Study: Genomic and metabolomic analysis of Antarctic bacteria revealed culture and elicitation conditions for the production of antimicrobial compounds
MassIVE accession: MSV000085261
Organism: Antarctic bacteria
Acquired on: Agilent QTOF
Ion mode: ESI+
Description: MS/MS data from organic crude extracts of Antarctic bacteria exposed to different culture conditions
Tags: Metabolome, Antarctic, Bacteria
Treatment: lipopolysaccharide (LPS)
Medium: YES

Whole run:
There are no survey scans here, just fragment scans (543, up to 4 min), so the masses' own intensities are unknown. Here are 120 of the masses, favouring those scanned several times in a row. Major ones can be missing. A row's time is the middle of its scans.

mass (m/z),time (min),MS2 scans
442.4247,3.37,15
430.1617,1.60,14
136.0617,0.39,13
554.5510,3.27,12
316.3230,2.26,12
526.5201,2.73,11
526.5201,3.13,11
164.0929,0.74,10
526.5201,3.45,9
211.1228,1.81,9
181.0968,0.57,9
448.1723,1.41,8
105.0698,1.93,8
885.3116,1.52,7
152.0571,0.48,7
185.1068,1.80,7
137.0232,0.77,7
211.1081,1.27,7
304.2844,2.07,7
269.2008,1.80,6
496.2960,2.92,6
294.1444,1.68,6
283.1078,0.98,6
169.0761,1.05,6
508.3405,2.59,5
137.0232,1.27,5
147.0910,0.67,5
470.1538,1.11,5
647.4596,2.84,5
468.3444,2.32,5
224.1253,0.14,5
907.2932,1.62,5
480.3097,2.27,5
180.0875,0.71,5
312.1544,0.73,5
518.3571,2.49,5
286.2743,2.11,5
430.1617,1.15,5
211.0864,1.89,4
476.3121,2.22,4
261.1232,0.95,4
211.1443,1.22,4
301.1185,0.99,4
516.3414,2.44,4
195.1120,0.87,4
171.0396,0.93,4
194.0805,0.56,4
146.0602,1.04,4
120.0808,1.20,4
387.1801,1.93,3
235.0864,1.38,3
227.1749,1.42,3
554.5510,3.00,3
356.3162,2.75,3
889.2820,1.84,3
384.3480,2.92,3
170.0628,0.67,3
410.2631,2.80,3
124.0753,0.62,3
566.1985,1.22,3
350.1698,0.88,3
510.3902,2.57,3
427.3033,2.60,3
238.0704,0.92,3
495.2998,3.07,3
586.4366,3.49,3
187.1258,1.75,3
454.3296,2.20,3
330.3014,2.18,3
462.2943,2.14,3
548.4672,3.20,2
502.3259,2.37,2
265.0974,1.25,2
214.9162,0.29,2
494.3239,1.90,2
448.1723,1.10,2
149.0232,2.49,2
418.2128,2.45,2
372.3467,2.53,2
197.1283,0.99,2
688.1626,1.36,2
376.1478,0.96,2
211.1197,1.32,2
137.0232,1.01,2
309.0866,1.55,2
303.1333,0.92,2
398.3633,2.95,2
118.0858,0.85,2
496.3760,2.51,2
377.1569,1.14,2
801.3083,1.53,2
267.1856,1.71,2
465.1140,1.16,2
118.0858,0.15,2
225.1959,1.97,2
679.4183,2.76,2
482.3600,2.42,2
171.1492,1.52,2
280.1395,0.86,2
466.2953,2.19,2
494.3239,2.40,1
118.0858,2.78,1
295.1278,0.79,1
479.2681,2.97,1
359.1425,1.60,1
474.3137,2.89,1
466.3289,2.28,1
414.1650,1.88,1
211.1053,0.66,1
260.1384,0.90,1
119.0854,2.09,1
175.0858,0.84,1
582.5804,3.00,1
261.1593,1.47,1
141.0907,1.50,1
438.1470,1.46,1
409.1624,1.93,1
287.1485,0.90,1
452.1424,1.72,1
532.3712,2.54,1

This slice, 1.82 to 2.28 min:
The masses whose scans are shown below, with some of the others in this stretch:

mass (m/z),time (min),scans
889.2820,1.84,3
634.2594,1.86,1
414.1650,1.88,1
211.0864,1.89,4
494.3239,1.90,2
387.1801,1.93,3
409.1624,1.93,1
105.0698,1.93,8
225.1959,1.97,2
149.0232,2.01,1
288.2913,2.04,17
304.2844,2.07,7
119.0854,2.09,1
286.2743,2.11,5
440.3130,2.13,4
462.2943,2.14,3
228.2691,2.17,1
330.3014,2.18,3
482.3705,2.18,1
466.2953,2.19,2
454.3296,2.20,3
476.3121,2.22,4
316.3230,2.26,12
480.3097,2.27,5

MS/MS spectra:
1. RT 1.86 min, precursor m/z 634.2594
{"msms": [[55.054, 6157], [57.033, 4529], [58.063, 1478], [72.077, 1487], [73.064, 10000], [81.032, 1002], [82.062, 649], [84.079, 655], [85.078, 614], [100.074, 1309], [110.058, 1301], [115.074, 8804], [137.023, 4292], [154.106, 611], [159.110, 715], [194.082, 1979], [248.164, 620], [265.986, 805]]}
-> Low-mass fragments fit 58.063 C3H8N+, 57.033 C3H5O+, 55.054 C4H7+.

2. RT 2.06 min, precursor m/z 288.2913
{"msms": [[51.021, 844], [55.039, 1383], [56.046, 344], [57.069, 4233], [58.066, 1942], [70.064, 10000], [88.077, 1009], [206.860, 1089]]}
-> Best ion formula, uncertain: C17H38NO2+. This scan alone may not settle the call. Confidence 0.74.
Fragment ions:
m/z 57.069 C4H9+
m/z 51.021 C4H3+

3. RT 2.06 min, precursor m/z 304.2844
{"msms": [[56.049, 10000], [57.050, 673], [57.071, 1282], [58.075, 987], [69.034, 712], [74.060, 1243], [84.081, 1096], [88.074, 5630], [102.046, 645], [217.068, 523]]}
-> Ion C17H38NO3+, likely [M+H]+ of C17H37NO3; structure open. Confidence 0.74.
Chance of each structure for C17H37NO3 [M+H]+:
N,N-bis(2-hydroxyethyl)tridecan-1-amine oxide, CCCCCCCCCCCCC[N+]([O-])(CCO)CCO, p=0.12
CCCCCCCCCCCC[N+]([O-])(CCO)CCCO (in silico), p=0.03
not listed, p=0.85
Fragment ions:
m/z 88.074 C4H10NO+
m/z 84.081 C5H10N+
m/z 74.060 C3H8NO+
m/z 69.034 C4H5O+
m/z 56.049 C3H6N+

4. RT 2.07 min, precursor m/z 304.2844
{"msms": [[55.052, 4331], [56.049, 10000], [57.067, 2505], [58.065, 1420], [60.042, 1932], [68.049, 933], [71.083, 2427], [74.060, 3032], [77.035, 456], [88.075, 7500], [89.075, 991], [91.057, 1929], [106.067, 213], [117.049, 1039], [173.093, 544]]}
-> Best ion formula, uncertain: C17H38NO3+. This scan alone may not settle the call. Confidence 0.78.
Fragment ions:
m/z 88.075 C4H10NO+
m/z 74.060 C3H8NO+
m/z 68.049 C4H6N+
m/z 58.065 C3H8N+
m/z 56.049 C3H6N+

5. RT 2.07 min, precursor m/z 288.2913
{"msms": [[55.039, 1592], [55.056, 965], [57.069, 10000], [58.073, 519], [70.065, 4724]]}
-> Best ion formula, uncertain: C17H38NO2+. Confidence 0.78.
Chance of each structure for C17H34O2 [M+NH4]+:
Isopropyl myristate, CCCCCCCCCCCCCC(=O)OC(C)C, p=0.14
7-Methyloctyl octanoate, CCCCCCCC(=O)OCCCCCCC(C)C, p=0.06
Nonyl octanoate, CCCCCCCCCOC(=O)CCCCCCC, p=0.05
octyl 7-methyloctanoate, CCCCCCCCOC(=O)CCCCCC(C)C, p=0.05
not listed, p=0.70
Fragment ions:
m/z 70.065 C4H8N+
m/z 57.069 C4H9+

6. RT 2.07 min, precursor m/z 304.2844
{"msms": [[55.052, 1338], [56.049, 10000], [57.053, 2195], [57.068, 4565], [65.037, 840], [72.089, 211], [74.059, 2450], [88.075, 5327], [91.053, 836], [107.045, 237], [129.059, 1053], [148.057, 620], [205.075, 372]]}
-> Ion C17H38NO3+, likely [M+H]+ of C17H37NO3; structure open. Confidence 0.75.
Chance of each structure for C17H37NO3 [M+H]+:
N,N-bis(2-hydroxyethyl)tridecan-1-amine oxide, CCCCCCCCCCCCC[N+]([O-])(CCO)CCO, p=0.12
CCCCCCCCCCCC[N+]([O-])(CCO)CCCO (in silico), p=0.03
not listed, p=0.85
Fragment ions:
m/z 91.053 C7H7+
m/z 88.075 C4H10NO+
m/z 74.059 C3H8NO+
m/z 65.037 C5H5+
m/z 57.068 C4H9+
m/z 56.049 C3H6N+

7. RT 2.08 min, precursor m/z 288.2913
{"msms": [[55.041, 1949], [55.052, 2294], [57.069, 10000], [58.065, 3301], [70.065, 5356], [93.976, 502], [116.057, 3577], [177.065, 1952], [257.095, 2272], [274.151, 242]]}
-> Best ion formula, uncertain: C17H38NO2+. Confidence 0.78.
Chance of each structure for C17H34O2 [M+NH4]+:
Isopropyl myristate, CCCCCCCCCCCCCC(=O)OC(C)C, p=0.14
7-Methyloctyl octanoate, CCCCCCCC(=O)OCCCCCCC(C)C, p=0.06
Nonyl octanoate, CCCCCCCCCOC(=O)CCCCCCC, p=0.05
octyl 7-methyloctanoate, CCCCCCCCOC(=O)CCCCCC(C)C, p=0.05
not listed, p=0.70
Fragment ions:
m/z 70.065 C4H8N+
m/z 58.065 C3H8N+
m/z 57.069 C4H9+

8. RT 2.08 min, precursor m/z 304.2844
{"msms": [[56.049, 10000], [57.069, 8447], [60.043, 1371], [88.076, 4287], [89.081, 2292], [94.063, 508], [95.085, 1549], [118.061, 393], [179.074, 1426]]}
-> Best ion formula, uncertain: C17H38NO3+. Confidence 0.80.
Chance of each structure for C17H37NO3 [M+H]+:
CCCCCCCCCCCCOCN(CCO)CCO (in silico), p=0.06
N,N-bis(2-hydroxyethyl)tridecan-1-amine oxide, CCCCCCCCCCCCC[N+]([O-])(CCO)CCO, p=0.05
3-[dodecyl(2-hydroxyethyl)amino]propane-1,2-diol, CCCCCCCCCCCCN(CCO)CC(O)CO, p=0.03
not listed, p=0.86
Fragment ions:
m/z 95.085 C7H11+
m/z 94.063 C6H8N+
m/z 88.076 C4H10NO+
m/z 57.069 C4H9+
m/z 56.049 C3H6N+

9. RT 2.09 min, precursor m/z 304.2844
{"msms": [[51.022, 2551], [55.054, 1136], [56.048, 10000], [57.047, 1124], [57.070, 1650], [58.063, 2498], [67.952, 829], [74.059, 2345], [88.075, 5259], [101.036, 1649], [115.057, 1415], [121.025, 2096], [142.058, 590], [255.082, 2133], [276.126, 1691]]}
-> Ion C17H38NO3+, likely [M+H]+ of C17H37NO3; structure open. Confidence 0.72.
Chance of each structure for C17H37NO3 [M+H]+:
N,N-bis(2-hydroxyethyl)tridecan-1-amine oxide, CCCCCCCCCCCCC[N+]([O-])(CCO)CCO, p=0.12
CCCCCCCCCCCC[N+]([O-])(CCO)CCCO (in silico), p=0.03
not listed, p=0.85
Fragment ions:
m/z 88.075 C4H10NO+
m/z 74.059 C3H8NO+
m/z 58.063 C3H8N+
m/z 57.070 C4H9+
m/z 56.048 C3H6N+
m/z 55.054 C4H7+
m/z 51.022 C4H3+

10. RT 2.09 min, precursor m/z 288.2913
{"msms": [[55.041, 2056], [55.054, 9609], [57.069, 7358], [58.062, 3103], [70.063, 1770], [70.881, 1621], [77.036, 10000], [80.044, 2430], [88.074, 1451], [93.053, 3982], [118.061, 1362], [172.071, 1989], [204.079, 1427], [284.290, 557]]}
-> Composition C17H38NO2+; not identified further. This scan alone may not settle the call. Some main peaks are unassigned, so the spectrum may be mixed.

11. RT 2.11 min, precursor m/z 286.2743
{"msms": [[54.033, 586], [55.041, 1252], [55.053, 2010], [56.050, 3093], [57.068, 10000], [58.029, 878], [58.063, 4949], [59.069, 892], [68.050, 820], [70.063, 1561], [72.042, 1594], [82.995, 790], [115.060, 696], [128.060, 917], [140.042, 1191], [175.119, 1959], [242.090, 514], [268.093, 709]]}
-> Ion C17H36NO2+, likely [M+H]+ of C17H35NO2; structure open. This scan alone may not settle the call. Confidence 0.71.
Fragment ions:
m/z 68.050 C4H6N+
m/z 58.029 C2H4NO+
m/z 57.068 C4H9+
m/z 56.050 C3H6N+
m/z 55.053 C4H7+
m/z 54.033 C3H4N+

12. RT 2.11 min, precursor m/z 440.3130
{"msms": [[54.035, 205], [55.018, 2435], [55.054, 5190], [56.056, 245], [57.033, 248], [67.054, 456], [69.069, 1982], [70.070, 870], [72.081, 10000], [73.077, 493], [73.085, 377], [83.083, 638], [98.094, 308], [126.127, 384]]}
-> Ranked ion formulas (unconfirmed): C28H42NO3+ 0.52; C21H47NO6P+ 0.12. The first would be C28H41NO3 as [M+H]+. Under C28H42NO3+: peaks explained: 72.081 C4H10N+, 69.069 C5H9+, 67.054 C5H7+, 55.054 C4H7+, 55.018 C3H3O+.

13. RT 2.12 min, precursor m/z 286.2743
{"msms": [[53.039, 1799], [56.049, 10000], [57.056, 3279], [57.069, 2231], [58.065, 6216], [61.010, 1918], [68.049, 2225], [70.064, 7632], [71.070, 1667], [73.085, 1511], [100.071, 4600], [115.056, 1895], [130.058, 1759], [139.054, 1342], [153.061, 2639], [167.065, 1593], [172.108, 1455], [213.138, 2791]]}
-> Best ion formula, uncertain: C17H36NO2+. Confidence 0.55.
Fragment ions:
m/z 70.064 C4H8N+
m/z 68.049 C4H6N+
m/z 58.065 C3H8N+
m/z 57.069 C4H9+
m/z 56.049 C3H6N+
m/z 53.039 C4H5+

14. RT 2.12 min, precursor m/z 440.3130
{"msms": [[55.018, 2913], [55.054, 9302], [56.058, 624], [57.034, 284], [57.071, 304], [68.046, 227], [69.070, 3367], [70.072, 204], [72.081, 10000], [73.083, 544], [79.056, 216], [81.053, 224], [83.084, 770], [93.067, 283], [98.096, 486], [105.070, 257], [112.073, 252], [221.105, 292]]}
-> Low-mass fragments fit 83.084 C6H11+, 72.081 C4H10N+, 69.070 C5H9+, 55.054 C4H7+, 55.018 C3H3O+.

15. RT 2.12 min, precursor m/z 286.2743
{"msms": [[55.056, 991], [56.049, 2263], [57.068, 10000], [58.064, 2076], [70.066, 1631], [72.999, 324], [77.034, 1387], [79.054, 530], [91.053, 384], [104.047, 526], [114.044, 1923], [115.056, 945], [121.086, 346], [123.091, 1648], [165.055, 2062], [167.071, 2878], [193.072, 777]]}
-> Best ion formula, uncertain: C17H36NO2+. Confidence 0.68.
Fragment ions:
m/z 79.054 C6H7+
m/z 70.066 C4H8N+
m/z 58.064 C3H8N+
m/z 57.068 C4H9+
m/z 56.049 C3H6N+

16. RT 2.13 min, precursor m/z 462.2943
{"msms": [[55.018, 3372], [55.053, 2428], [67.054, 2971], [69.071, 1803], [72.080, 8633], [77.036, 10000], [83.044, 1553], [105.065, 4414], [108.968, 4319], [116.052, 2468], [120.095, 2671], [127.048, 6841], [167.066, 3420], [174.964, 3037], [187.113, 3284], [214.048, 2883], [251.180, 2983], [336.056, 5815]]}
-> Best ion formula, uncertain: C23H45NO6P+. This ion alone may not settle the call.

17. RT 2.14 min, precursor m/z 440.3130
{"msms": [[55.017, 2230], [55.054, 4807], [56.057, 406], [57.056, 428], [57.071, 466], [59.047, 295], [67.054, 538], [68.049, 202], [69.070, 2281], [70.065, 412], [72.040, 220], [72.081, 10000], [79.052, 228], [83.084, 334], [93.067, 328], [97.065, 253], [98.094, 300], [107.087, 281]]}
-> Ranked ion formulas (unconfirmed): C28H42NO3+ 0.61; C21H47NO6P+ 0.16. The first would be C28H41NO3 as [M+H]+. Under C28H42NO3+: assigned ions: 72.081 C4H10N+, 70.065 C4H8N+, 69.070 C5H9+, 67.054 C5H7+, 57.071 C4H9+, 55.054 C4H7+, 55.017 C3H3O+.

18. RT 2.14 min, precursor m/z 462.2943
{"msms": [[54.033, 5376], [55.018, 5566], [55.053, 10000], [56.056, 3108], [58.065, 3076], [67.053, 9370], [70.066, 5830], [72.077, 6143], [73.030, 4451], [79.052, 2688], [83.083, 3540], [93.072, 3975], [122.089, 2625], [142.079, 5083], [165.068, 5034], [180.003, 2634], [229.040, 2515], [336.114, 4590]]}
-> Best ion formula, uncertain: C23H45NO6P+. This ion alone may not settle the call. Confidence 0.61.
Fragment ions:
m/z 73.030 C3H5O2+
m/z 70.066 C4H8N+
m/z 67.053 C5H7+
m/z 58.065 C3H8N+
m/z 55.053 C4H7+
m/z 55.018 C3H3O+
m/z 54.033 C3H4N+

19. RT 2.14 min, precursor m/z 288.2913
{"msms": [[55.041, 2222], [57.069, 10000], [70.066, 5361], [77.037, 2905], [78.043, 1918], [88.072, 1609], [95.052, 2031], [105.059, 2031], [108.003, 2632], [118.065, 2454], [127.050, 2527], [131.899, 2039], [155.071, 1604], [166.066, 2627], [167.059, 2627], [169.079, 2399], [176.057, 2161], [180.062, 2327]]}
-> Composition C17H38NO2+; not identified further. This scan alone may not settle the call. Some main peaks are unassigned, so the spectrum may be mixed.

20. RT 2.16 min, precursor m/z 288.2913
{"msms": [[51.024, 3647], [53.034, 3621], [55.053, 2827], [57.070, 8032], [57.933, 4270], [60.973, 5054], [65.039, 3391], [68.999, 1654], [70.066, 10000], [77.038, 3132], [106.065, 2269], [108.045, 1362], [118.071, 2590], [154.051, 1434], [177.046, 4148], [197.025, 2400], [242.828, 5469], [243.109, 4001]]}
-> Composition C17H38NO2+; not identified further. This scan alone may not settle the call. Some main peaks are unassigned, so the spectrum may be mixed.

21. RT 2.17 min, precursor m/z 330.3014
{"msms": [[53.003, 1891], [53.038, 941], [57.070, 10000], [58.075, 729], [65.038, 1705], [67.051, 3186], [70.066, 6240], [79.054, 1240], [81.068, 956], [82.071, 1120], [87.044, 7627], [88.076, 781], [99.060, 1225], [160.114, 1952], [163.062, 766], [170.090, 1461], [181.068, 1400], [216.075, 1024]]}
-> Best ion formula, uncertain: C19H40NO3+. Confidence 0.57.
Fragment ions:
m/z 88.076 C4H10NO+
m/z 87.044 C4H7O2+
m/z 81.068 C6H9+
m/z 79.054 C6H7+
m/z 70.066 C4H8N+
m/z 65.038 C5H5+
m/z 57.070 C4H9+
m/z 53.038 C4H5+
m/z 53.003 C3HO+

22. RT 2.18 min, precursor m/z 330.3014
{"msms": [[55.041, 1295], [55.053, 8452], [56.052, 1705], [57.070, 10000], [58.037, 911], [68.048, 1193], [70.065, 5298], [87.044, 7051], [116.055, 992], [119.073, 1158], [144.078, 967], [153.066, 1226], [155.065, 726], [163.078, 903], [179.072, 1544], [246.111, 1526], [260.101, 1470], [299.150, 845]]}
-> Best ion formula, uncertain: C19H40NO3+. Confidence 0.57.
Fragment ions:
m/z 87.044 C4H7O2+
m/z 70.065 C4H8N+
m/z 68.048 C4H6N+
m/z 57.070 C4H9+
m/z 55.053 C4H7+

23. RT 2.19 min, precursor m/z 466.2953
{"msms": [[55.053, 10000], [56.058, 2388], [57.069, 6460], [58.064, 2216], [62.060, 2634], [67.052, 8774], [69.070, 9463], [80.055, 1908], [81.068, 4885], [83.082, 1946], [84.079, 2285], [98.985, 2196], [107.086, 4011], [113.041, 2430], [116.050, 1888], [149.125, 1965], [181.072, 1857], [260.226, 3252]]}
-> Ion C22H45NO7P+, likely [M+H]+ of C22H44NO7P; structure open. This scan alone may not settle the call. Confidence 0.71.
Fragment ions:
m/z 116.050 C8H6N+
m/z 107.086 C8H11+
m/z 98.985 H4O4P+
m/z 84.079 C5H10N+
m/z 81.068 C6H9+
m/z 69.070 C5H9+
m/z 67.052 C5H7+
m/z 62.060 C2H8NO+
m/z 58.064 C3H8N+
m/z 57.069 C4H9+
m/z 55.053 C4H7+

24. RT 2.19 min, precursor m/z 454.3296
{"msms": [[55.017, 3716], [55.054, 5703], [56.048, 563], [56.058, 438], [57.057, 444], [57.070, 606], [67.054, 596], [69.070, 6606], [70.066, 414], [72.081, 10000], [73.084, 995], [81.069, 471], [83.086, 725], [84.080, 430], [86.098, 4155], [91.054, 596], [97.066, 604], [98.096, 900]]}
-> Ranked ion formulas (unconfirmed): C29H44NO3+ 0.68. The first would be C29H43NO3 as [M+H]+. Under C29H44NO3+: fragment formulas: 98.096 C6H12N+, 97.066 C6H9O+, 91.054 C7H7+, 86.098 C5H12N+, 84.080 C5H10N+, 83.086 C6H11+, 81.069 C6H9+, 72.081 C4H10N+, 70.066 C4H8N+, 69.070 C5H9+, 67.054 C5H7+, 57.070 C4H9+, 56.048 C3H6N+, 55.054 C4H7+, 55.017 C3H3O+.

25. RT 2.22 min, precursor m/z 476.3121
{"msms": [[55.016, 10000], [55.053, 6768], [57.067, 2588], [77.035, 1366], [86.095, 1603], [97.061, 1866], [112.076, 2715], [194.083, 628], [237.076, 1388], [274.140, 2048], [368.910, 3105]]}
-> Best ion formula, uncertain: C24H47NO6P+. This scan alone may not settle the call. Confidence 0.73.
Fragment ions:
m/z 274.140 C9H25NO6P+
m/z 55.053 C4H7+
m/z 55.016 C3H3O+

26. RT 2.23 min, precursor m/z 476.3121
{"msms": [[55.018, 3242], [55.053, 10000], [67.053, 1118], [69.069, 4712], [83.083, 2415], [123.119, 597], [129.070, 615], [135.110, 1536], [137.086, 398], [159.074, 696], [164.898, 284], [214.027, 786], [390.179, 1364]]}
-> Ion C24H47NO6P+, likely [M+NH4]+ of C24H43O6P; structure open. Confidence 0.74.
Chance of each structure for C24H43O6P [M+NH4]+:
bis(9-prop-2-enoyloxynonyl)phosphinic acid, C=CC(=O)OCCCCCCCCCP(=O)(O)CCCCCCCCCOC(=O)C=C, p=0.46
not listed, p=0.54
Fragment ions:
m/z 129.070 C10H9+
m/z 69.069 C5H9+
m/z 67.053 C5H7+
m/z 55.053 C4H7+
m/z 55.018 C3H3O+

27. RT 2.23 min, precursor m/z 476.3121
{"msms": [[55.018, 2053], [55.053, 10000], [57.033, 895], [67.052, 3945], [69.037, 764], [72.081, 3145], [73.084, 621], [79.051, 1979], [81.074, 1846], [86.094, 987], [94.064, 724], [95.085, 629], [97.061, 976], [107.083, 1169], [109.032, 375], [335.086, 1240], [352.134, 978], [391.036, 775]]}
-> Best ion formula, uncertain: C24H47NO6P+. This scan alone may not settle the call. Confidence 0.73.
Fragment ions:
m/z 95.085 C7H11+
m/z 57.033 C3H5O+
m/z 55.053 C4H7+
m/z 55.018 C3H3O+

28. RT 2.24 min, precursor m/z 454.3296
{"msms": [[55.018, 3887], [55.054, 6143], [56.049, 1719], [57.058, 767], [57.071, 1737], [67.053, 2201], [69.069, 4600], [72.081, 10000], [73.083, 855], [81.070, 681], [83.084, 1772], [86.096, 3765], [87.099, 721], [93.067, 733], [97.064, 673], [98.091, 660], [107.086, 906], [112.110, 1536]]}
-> Ranked ion formulas (unconfirmed): C29H44NO3+ 0.63; C22H49NO6P+ 0.09. The first would be C29H43NO3 as [M+H]+. Under C29H44NO3+: fragment formulas: 107.086 C8H11+, 97.064 C6H9O+, 86.096 C5H12N+, 83.084 C6H11+, 81.070 C6H9+, 72.081 C4H10N+, 69.069 C5H9+, 67.053 C5H7+, 56.049 C3H6N+, 55.054 C4H7+, 55.018 C3H3O+.

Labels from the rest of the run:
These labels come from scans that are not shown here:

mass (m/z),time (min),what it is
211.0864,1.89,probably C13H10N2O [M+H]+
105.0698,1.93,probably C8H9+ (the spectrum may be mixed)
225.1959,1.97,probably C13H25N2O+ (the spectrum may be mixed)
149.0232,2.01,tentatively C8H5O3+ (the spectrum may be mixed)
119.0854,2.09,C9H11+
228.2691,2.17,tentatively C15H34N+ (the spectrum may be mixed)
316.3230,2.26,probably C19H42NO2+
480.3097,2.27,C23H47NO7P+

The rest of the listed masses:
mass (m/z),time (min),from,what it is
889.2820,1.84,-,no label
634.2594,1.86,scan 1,no label
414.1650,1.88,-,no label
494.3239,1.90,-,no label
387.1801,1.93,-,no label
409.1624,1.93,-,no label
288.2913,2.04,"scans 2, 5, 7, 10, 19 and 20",tentatively C17H38NO2+
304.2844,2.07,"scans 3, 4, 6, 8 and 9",probably C17H37NO3 [M+H]+
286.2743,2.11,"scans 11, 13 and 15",probably C17H35NO2 [M+H]+
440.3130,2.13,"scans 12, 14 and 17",no label
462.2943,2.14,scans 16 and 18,tentatively C23H45NO6P+
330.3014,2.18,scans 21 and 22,tentatively C19H40NO3+
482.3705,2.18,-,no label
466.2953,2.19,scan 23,probably C22H44NO7P [M+H]+
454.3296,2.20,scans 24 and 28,no label
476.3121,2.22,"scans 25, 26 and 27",probably C24H43O6P [M+NH4]+